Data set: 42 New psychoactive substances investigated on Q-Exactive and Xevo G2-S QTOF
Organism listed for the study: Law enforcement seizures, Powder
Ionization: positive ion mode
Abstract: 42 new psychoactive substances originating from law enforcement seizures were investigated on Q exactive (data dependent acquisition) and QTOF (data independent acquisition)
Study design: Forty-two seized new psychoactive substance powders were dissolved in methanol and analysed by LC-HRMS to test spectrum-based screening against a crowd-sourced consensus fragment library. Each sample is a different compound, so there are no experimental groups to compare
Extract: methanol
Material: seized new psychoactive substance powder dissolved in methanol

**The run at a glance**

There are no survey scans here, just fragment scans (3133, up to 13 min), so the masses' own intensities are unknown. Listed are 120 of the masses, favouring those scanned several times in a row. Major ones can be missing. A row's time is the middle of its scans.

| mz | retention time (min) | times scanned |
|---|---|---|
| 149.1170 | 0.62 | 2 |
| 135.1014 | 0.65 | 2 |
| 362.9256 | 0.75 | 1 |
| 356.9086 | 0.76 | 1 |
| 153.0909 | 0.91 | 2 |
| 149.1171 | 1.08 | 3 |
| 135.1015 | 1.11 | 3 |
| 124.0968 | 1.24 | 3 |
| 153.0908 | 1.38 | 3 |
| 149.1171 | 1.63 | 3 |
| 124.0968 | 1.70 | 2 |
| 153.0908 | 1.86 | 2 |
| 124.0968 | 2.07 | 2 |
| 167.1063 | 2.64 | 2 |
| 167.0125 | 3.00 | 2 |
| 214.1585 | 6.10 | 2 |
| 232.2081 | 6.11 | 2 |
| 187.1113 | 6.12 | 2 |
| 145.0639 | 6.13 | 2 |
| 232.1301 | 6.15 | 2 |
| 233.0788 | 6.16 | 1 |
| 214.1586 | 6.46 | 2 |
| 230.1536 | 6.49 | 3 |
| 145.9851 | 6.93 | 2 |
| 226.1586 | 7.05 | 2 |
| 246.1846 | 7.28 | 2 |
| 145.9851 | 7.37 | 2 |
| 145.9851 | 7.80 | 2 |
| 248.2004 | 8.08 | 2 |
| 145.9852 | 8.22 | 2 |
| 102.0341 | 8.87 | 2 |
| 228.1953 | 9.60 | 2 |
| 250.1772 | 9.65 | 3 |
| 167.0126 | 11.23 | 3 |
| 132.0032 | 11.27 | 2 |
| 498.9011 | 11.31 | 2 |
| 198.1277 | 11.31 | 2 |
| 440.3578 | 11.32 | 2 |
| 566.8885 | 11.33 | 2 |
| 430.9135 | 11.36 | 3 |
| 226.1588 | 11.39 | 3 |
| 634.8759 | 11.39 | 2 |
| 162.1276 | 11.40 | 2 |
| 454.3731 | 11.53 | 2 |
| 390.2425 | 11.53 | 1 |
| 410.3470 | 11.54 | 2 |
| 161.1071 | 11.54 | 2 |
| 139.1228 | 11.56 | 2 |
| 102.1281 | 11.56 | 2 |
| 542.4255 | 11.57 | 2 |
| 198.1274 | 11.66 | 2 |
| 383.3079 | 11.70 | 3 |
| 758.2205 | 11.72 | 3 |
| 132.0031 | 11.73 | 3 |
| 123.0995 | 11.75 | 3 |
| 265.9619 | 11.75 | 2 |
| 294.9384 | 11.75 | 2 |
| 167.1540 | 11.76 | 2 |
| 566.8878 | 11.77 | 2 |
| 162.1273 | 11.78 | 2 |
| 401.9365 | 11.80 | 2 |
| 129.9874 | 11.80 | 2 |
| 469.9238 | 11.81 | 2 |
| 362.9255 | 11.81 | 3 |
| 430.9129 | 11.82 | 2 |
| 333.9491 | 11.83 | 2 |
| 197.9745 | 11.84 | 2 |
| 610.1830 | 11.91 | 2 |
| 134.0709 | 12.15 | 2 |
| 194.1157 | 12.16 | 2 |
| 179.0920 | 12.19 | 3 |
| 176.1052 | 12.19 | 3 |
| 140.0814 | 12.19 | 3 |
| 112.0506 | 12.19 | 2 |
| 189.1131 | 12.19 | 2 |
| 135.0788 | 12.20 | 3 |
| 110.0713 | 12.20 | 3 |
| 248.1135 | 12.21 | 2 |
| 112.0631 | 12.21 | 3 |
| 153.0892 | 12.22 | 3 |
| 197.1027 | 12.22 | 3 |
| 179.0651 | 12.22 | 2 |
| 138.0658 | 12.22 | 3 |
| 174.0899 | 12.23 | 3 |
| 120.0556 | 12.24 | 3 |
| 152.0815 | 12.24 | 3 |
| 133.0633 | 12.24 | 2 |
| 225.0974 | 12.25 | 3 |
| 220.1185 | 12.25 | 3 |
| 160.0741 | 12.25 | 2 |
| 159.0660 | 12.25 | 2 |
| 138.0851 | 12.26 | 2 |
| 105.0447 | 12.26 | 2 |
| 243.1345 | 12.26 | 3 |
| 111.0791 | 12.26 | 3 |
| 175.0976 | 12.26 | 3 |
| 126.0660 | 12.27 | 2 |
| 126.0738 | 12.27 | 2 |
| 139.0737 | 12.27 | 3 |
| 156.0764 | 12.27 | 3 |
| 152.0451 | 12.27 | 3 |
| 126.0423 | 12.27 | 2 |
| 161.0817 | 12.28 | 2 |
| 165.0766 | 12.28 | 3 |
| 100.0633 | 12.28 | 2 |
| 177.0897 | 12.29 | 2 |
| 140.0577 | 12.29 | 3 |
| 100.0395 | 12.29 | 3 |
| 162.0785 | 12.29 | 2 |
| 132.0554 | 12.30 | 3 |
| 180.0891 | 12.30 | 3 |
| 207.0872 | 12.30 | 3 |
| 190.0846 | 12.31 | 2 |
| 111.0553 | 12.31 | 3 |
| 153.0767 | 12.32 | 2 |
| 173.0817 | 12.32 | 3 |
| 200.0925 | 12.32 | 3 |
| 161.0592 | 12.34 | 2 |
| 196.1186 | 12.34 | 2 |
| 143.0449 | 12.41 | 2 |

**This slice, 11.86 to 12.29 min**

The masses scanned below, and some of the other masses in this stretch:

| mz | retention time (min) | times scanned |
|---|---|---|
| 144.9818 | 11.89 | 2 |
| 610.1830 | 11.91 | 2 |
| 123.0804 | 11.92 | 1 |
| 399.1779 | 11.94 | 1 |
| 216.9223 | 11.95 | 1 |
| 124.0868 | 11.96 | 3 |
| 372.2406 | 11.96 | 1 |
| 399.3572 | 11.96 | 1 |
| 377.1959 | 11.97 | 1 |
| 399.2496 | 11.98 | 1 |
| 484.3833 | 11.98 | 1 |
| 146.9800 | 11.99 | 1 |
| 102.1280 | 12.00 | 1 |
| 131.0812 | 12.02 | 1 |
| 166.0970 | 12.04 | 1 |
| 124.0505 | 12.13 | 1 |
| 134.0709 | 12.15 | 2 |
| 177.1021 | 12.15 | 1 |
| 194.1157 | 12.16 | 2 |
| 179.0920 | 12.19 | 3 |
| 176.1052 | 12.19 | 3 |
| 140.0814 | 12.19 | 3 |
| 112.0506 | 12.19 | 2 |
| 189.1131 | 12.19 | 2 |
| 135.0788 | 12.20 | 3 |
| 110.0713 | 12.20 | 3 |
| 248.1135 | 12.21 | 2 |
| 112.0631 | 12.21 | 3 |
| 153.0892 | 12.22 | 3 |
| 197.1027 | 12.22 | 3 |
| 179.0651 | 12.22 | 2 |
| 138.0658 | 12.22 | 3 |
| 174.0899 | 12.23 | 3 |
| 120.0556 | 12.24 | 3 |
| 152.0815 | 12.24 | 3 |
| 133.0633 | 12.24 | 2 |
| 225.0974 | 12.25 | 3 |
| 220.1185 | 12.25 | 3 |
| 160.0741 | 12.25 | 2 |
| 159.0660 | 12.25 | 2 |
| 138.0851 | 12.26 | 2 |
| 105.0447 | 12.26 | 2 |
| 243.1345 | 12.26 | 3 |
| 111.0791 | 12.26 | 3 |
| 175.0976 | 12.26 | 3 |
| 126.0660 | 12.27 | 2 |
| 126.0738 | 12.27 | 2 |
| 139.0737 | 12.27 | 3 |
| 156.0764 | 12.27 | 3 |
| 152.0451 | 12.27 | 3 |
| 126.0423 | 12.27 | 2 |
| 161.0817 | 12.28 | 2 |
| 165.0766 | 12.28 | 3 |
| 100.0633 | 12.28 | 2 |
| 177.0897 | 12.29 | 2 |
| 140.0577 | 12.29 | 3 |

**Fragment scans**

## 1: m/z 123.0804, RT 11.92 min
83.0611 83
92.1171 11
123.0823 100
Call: Best ion formula, uncertain: C8H11O+. A better scan would help confirm this.

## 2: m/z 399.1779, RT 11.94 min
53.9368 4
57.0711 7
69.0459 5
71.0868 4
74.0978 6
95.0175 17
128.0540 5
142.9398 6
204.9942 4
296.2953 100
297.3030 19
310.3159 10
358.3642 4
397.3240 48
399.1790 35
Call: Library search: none. No confident formula. Fragments with one fitting formula: 74.0978 C4H12N+, 69.0459 C3H5N2+, 57.0711 C4H9+.

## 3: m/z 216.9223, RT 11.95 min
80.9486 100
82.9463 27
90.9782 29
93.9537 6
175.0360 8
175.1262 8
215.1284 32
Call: Reads as salt cluster ion (C2O2ClF3Na3+).

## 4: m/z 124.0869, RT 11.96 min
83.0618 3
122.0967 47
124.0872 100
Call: Ion formula C6H10N3+; adduct and structure open. A better scan would help confirm this.

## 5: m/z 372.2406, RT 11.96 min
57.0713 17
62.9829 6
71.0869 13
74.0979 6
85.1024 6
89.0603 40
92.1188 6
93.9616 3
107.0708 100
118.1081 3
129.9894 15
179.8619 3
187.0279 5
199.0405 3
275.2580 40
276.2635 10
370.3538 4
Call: [M+NH4]+ of C16H34O6S; a weak lead is 2-(2-dodecoxyethoxy)ethyl hydrogen sulfate, CCCCCCCCCCCCOCCOCCOS(=O)(=O)O or something close to it. Likely class: Organic sulfuric acids and derivatives.
Peak assignments: 57.0713: C4H9+ | 71.0869: C5H11+ | 85.1024: C6H13+ | 89.0603: C4H9O2+ | 107.0708: C4H11O3+ | 187.0279: C4H11O6S+ | 275.2580: C16H35O3+ loss of H3NO3S

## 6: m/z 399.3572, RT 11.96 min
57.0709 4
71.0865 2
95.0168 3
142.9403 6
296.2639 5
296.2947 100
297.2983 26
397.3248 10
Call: [M+H]+ of C23H46N2O3; a weak lead is pendecamaine, CCCCCCCCCCCCCCCC(=O)NCCC[N+](C)(C)CC(=O)[O-] or something close to it. Likely class: Carboxylic acids and derivatives.
Peak assignments: 296.2947: C19H38NO+

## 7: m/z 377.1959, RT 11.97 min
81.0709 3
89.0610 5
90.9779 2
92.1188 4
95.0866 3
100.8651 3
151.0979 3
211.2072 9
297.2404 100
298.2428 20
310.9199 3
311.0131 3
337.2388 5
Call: Appears at about the same time as scan 5, and together they fit one molecule, C16H34O6S, as [M+NH4]+ there and [M+Na]+ here. So this ion is probably C16H34NaO6S+.
Peak assignments: 89.0610: C4H9O2+ | 211.2072: C14H27O+ | 297.2404: C16H34NaO3+ loss of SO3
Candidates for C16H34O6S [M+Na]+, with the chance of each: 2-(2-dodecoxyethoxy)ethyl hydrogen sulfate, CCCCCCCCCCCCOCCOCCOS(=O)(=O)O 46% | something else 54%

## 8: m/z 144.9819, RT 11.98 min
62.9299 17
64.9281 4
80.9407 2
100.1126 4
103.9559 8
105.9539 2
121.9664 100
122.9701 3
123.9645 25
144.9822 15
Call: Reads as inorganic or metal-containing ion.

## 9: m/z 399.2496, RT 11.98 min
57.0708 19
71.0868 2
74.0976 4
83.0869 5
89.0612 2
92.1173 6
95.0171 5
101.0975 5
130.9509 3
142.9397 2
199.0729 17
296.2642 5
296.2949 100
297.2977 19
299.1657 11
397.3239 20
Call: Ion formula C18H40O7P+; adduct and structure open.

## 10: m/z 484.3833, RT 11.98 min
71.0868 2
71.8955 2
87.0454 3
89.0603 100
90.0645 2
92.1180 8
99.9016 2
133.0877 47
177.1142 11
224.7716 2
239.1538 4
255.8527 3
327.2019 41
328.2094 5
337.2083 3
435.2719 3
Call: Likely formula C24H50O8 ([M+NH4]+, ion C24H54NO8+). Likely class: Organooxygen compounds.
Peak assignments: 89.0603: C4H9O2+ | 133.0877: C6H13O3+ | 177.1142: C8H17O4+ | 327.2019: C14H31O8+
Candidates for C24H50O8 [M+NH4]+, with the chance of each: CCCCCCCCC(C)OCCOCCOCCOCCOCCOCCOCCO (in silico) 7% | CCCCCCCCCCOCCOCCOCCOCCOCCOCCOCCO 5% | CCCCCCC(CCC)OCCOCCOCCOCCOCCOCCOCCO 5% | CCCCCC(CCCC)OCCOCCOCCOCCOCCOCCOCCO 4% | CCCCCCCC(CC)OCCOCCOCCOCCOCCOCCOCCO (in silico) 3% | something else 76%

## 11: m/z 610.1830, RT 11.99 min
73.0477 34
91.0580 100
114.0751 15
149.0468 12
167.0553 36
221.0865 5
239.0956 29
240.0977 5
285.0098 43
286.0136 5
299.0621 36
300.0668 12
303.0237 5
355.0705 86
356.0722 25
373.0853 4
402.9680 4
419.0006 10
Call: Reads as siloxane background ion.

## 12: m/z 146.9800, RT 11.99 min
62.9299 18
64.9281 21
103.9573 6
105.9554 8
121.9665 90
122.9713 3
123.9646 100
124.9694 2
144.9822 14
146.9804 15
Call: Reads as inorganic or metal-containing ion.

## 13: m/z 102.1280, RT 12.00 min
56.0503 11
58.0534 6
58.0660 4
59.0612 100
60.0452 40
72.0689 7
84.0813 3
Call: Ion formula C6H16N+; adduct and structure open. Some main peaks are unassigned, so the spectrum may be mixed.

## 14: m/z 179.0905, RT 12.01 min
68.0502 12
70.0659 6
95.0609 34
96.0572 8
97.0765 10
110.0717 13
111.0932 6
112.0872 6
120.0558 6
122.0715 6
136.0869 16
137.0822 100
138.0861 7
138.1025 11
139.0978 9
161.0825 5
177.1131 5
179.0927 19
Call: Likely formula C8H10N4O ([M+H]+, ion C8H11N4O+).
Peak assignments: 68.0502: C4H6N+ | 70.0659: C4H8N+ | 95.0609: C5H7N2+ loss of C3H4N2O | 97.0765: C5H9N2+ loss of C3H2N2O | 110.0717: C5H8N3+ loss of C3H3NO | 111.0932: C6H11N2+ loss of C2N2O | 112.0872: C5H10N3+ loss of C3HNO | 120.0558: C6H6N3+ loss of C2H5NO | 122.0715: C6H8N3+ loss of C2H3NO | 136.0869: C7H10N3+ loss of HNCO | 137.0822: C6H9N4+ loss of C2H2O | 161.0825: C8H9N4+ loss of H2O | 179.0927: C8H11N4O+ precursor

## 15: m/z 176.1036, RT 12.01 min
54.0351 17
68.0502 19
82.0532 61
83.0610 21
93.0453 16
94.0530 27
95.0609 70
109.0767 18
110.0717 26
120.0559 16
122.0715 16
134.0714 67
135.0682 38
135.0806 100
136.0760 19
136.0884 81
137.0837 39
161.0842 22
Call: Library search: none. No confident formula. Mass differences fit 3 H2O to 122.0715. Fragments with one fitting formula: 109.0767 C6H9N2+, 83.0610 C4H7N2+, 68.0502 C4H6N+, 54.0351 C3H4N+.

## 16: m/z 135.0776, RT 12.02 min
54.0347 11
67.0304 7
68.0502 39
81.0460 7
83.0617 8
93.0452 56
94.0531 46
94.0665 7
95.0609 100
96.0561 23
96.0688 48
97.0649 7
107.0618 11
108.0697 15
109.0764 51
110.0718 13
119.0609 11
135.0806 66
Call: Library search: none. No confident formula. Fragments with one fitting formula: 83.0617 C4H7N2+, 68.0502 C4H6N+.

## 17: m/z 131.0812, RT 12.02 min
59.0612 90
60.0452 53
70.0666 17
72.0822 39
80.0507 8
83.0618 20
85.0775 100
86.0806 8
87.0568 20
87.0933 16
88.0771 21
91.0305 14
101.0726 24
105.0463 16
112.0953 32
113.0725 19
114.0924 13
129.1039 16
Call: Likely formula C5H10N2O2 ([M+H]+, ion C5H11N2O2+).
Peak assignments: 59.0612: C2H7N2+ loss of C3H4O2 | 60.0452: C2H6NO+ loss of C3H5NO | 70.0666: C4H8N+ loss of CH3NO2 | 72.0822: C4H10N+ loss of CHNO2 | 83.0618: C4H7N2+ loss of CH4O2 | 85.0775: C4H9N2+ loss of CH2O2 | 87.0568: C3H7N2O+ loss of C2H4O | 87.0933: C4H11N2+ loss of CO2 | 88.0771: C4H10NO+ loss of HNCO | 101.0726: C4H9N2O+ loss of CH2O | 113.0725: C5H9N2O+ loss of H2O

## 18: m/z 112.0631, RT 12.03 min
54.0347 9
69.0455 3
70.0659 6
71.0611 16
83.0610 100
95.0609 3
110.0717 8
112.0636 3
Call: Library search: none. No confident formula. Fragments with one fitting formula: 83.0610 C4H7N2+, 71.0611 C3H7N2+, 70.0659 C4H8N+, 54.0347 C3H4N+.

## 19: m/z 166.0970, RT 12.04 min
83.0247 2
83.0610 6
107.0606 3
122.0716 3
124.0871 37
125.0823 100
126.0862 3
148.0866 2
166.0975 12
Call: Ion formula C8H12N3O+; adduct and structure open. A better scan would help confirm this.

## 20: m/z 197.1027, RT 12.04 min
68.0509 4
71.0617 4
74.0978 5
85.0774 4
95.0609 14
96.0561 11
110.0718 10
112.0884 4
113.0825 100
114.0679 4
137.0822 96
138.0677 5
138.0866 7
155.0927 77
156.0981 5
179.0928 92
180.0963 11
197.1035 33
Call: Likely formula C8H12N4O2 ([M+H]+, ion C8H13N4O2+).
Peak assignments: 68.0509: C4H6N+ | 85.0774: C4H9N2+ | 95.0609: C5H7N2+ | 96.0561: C4H6N3+ | 110.0718: C5H8N3+ loss of C3H5NO2 | 112.0884: C5H10N3+ loss of C3H3NO2 | 113.0825: C4H9N4+ loss of C4H4O2 | 137.0822: C6H9N4+ loss of C2H4O2 | 138.0677: C6H8N3O+ loss of C2H5NO | 155.0927: C6H11N4O+ loss of C2H2O | 179.0928: C8H11N4O+ loss of H2O | 197.1035: C8H13N4O2+ precursor

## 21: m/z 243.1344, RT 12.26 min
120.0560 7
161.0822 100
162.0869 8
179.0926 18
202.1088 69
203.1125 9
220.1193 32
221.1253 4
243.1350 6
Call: Best ion formula, uncertain: C12H15N6+. Another ion of the same compound would help confirm this.
Peak assignments: 120.0560: C6H6N3+ | 161.0822: C8H9N4+ loss of C4H6N2 | 202.1088: C10H12N5+ loss of C2H3N | 243.1350: C12H15N6+ precursor

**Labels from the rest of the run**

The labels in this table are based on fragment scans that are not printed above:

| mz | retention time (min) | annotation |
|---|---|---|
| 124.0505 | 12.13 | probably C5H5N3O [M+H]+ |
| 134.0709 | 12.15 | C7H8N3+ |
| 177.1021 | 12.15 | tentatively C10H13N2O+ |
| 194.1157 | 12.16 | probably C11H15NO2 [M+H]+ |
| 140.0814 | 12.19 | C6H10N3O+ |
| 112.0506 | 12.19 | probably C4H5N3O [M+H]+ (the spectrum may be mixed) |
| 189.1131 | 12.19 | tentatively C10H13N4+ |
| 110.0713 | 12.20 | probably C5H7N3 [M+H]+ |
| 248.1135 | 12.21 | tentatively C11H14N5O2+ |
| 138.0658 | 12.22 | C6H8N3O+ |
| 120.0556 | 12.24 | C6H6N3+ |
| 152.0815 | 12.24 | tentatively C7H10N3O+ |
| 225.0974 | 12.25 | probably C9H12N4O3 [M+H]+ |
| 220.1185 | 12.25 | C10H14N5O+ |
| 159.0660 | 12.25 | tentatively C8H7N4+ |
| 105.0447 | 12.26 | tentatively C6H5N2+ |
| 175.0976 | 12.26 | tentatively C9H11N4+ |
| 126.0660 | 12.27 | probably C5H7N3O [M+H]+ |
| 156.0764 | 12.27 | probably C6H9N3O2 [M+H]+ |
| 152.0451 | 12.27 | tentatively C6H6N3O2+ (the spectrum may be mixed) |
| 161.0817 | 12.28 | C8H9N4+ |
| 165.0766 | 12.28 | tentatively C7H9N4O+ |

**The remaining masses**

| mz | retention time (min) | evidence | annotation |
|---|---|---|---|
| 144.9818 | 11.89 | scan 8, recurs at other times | probably an inorganic or metal-containing ion (perhaps background, or a peak's tail) |
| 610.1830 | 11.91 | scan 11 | probably a siloxane background ion |
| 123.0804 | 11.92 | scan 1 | tentatively C8H11O+ |
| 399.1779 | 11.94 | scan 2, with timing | probably [M+2Na-H]+ of the molecule that gives 372.2406 (tentatively 2-(2-dodecoxyethoxy)ethyl hydrogen sulfate or an isomer), usually a lab contaminant |
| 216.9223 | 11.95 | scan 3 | probably a salt cluster ion |
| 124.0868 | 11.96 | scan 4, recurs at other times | probably C6H10N3+ (perhaps background, or a peak's tail) |
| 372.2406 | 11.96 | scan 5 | tentatively 2-(2-dodecoxyethoxy)ethyl hydrogen sulfate or an isomer, C16H34O6S [M+NH4]+, usually a lab contaminant |
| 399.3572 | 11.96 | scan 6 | tentatively pendecamaine or an isomer, C23H46N2O3 [M+H]+, usually a lab contaminant |
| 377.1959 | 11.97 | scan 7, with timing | probably [M+Na]+ of the molecule that gives 372.2406 (tentatively 2-(2-dodecoxyethoxy)ethyl hydrogen sulfate or an isomer), usually a lab contaminant |
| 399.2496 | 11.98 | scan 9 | probably C18H40O7P+ |
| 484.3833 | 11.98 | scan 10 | probably C24H50O8 [M+NH4]+ |
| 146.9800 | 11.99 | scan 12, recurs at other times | probably an inorganic or metal-containing ion (perhaps background, or a peak's tail) |
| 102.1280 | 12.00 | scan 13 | probably C6H16N+ (the spectrum may be mixed) |
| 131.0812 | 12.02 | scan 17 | probably C5H10N2O2 [M+H]+ |
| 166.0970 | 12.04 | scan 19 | probably C8H12N3O+ |
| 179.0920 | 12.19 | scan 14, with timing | probably [M+H-H2O]+ of the molecule that gives 197.1027 (C8H12N4O2) |
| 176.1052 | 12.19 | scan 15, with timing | probably [M+H-H2O]+ of the molecule that gives 194.1157 (C11H15NO2) |
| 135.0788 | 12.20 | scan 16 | unknown |
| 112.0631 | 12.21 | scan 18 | unknown |
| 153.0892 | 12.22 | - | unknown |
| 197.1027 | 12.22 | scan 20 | probably C8H12N4O2 [M+H]+ |
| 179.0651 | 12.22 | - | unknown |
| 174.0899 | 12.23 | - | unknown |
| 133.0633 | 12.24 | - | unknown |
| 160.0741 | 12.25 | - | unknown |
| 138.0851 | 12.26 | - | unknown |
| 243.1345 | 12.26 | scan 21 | tentatively C12H15N6+ |
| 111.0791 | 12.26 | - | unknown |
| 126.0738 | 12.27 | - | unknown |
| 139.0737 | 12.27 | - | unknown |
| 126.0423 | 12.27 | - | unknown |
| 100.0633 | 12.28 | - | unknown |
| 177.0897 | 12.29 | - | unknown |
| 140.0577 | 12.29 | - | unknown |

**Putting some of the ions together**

- At 11.96 min, 3 masses probably come from one molecule, tentatively 2-(2-dodecoxyethoxy)ethyl hydrogen sulfate or an isomer (C16H34O6S), usually a lab contaminant: 372.2406 [M+NH4]+, 377.1959 [M+Na]+ and 399.1779 [M+2Na-H]+.
- At 12.16 min, 2 masses probably come from one molecule, C11H15NO2: 194.1157 [M+H]+ and 176.1052 [M+H-H2O]+.
- At 12.22 min, 2 masses probably come from one molecule, C8H12N4O2: 197.1027 [M+H]+ and 179.0920 [M+H-H2O]+.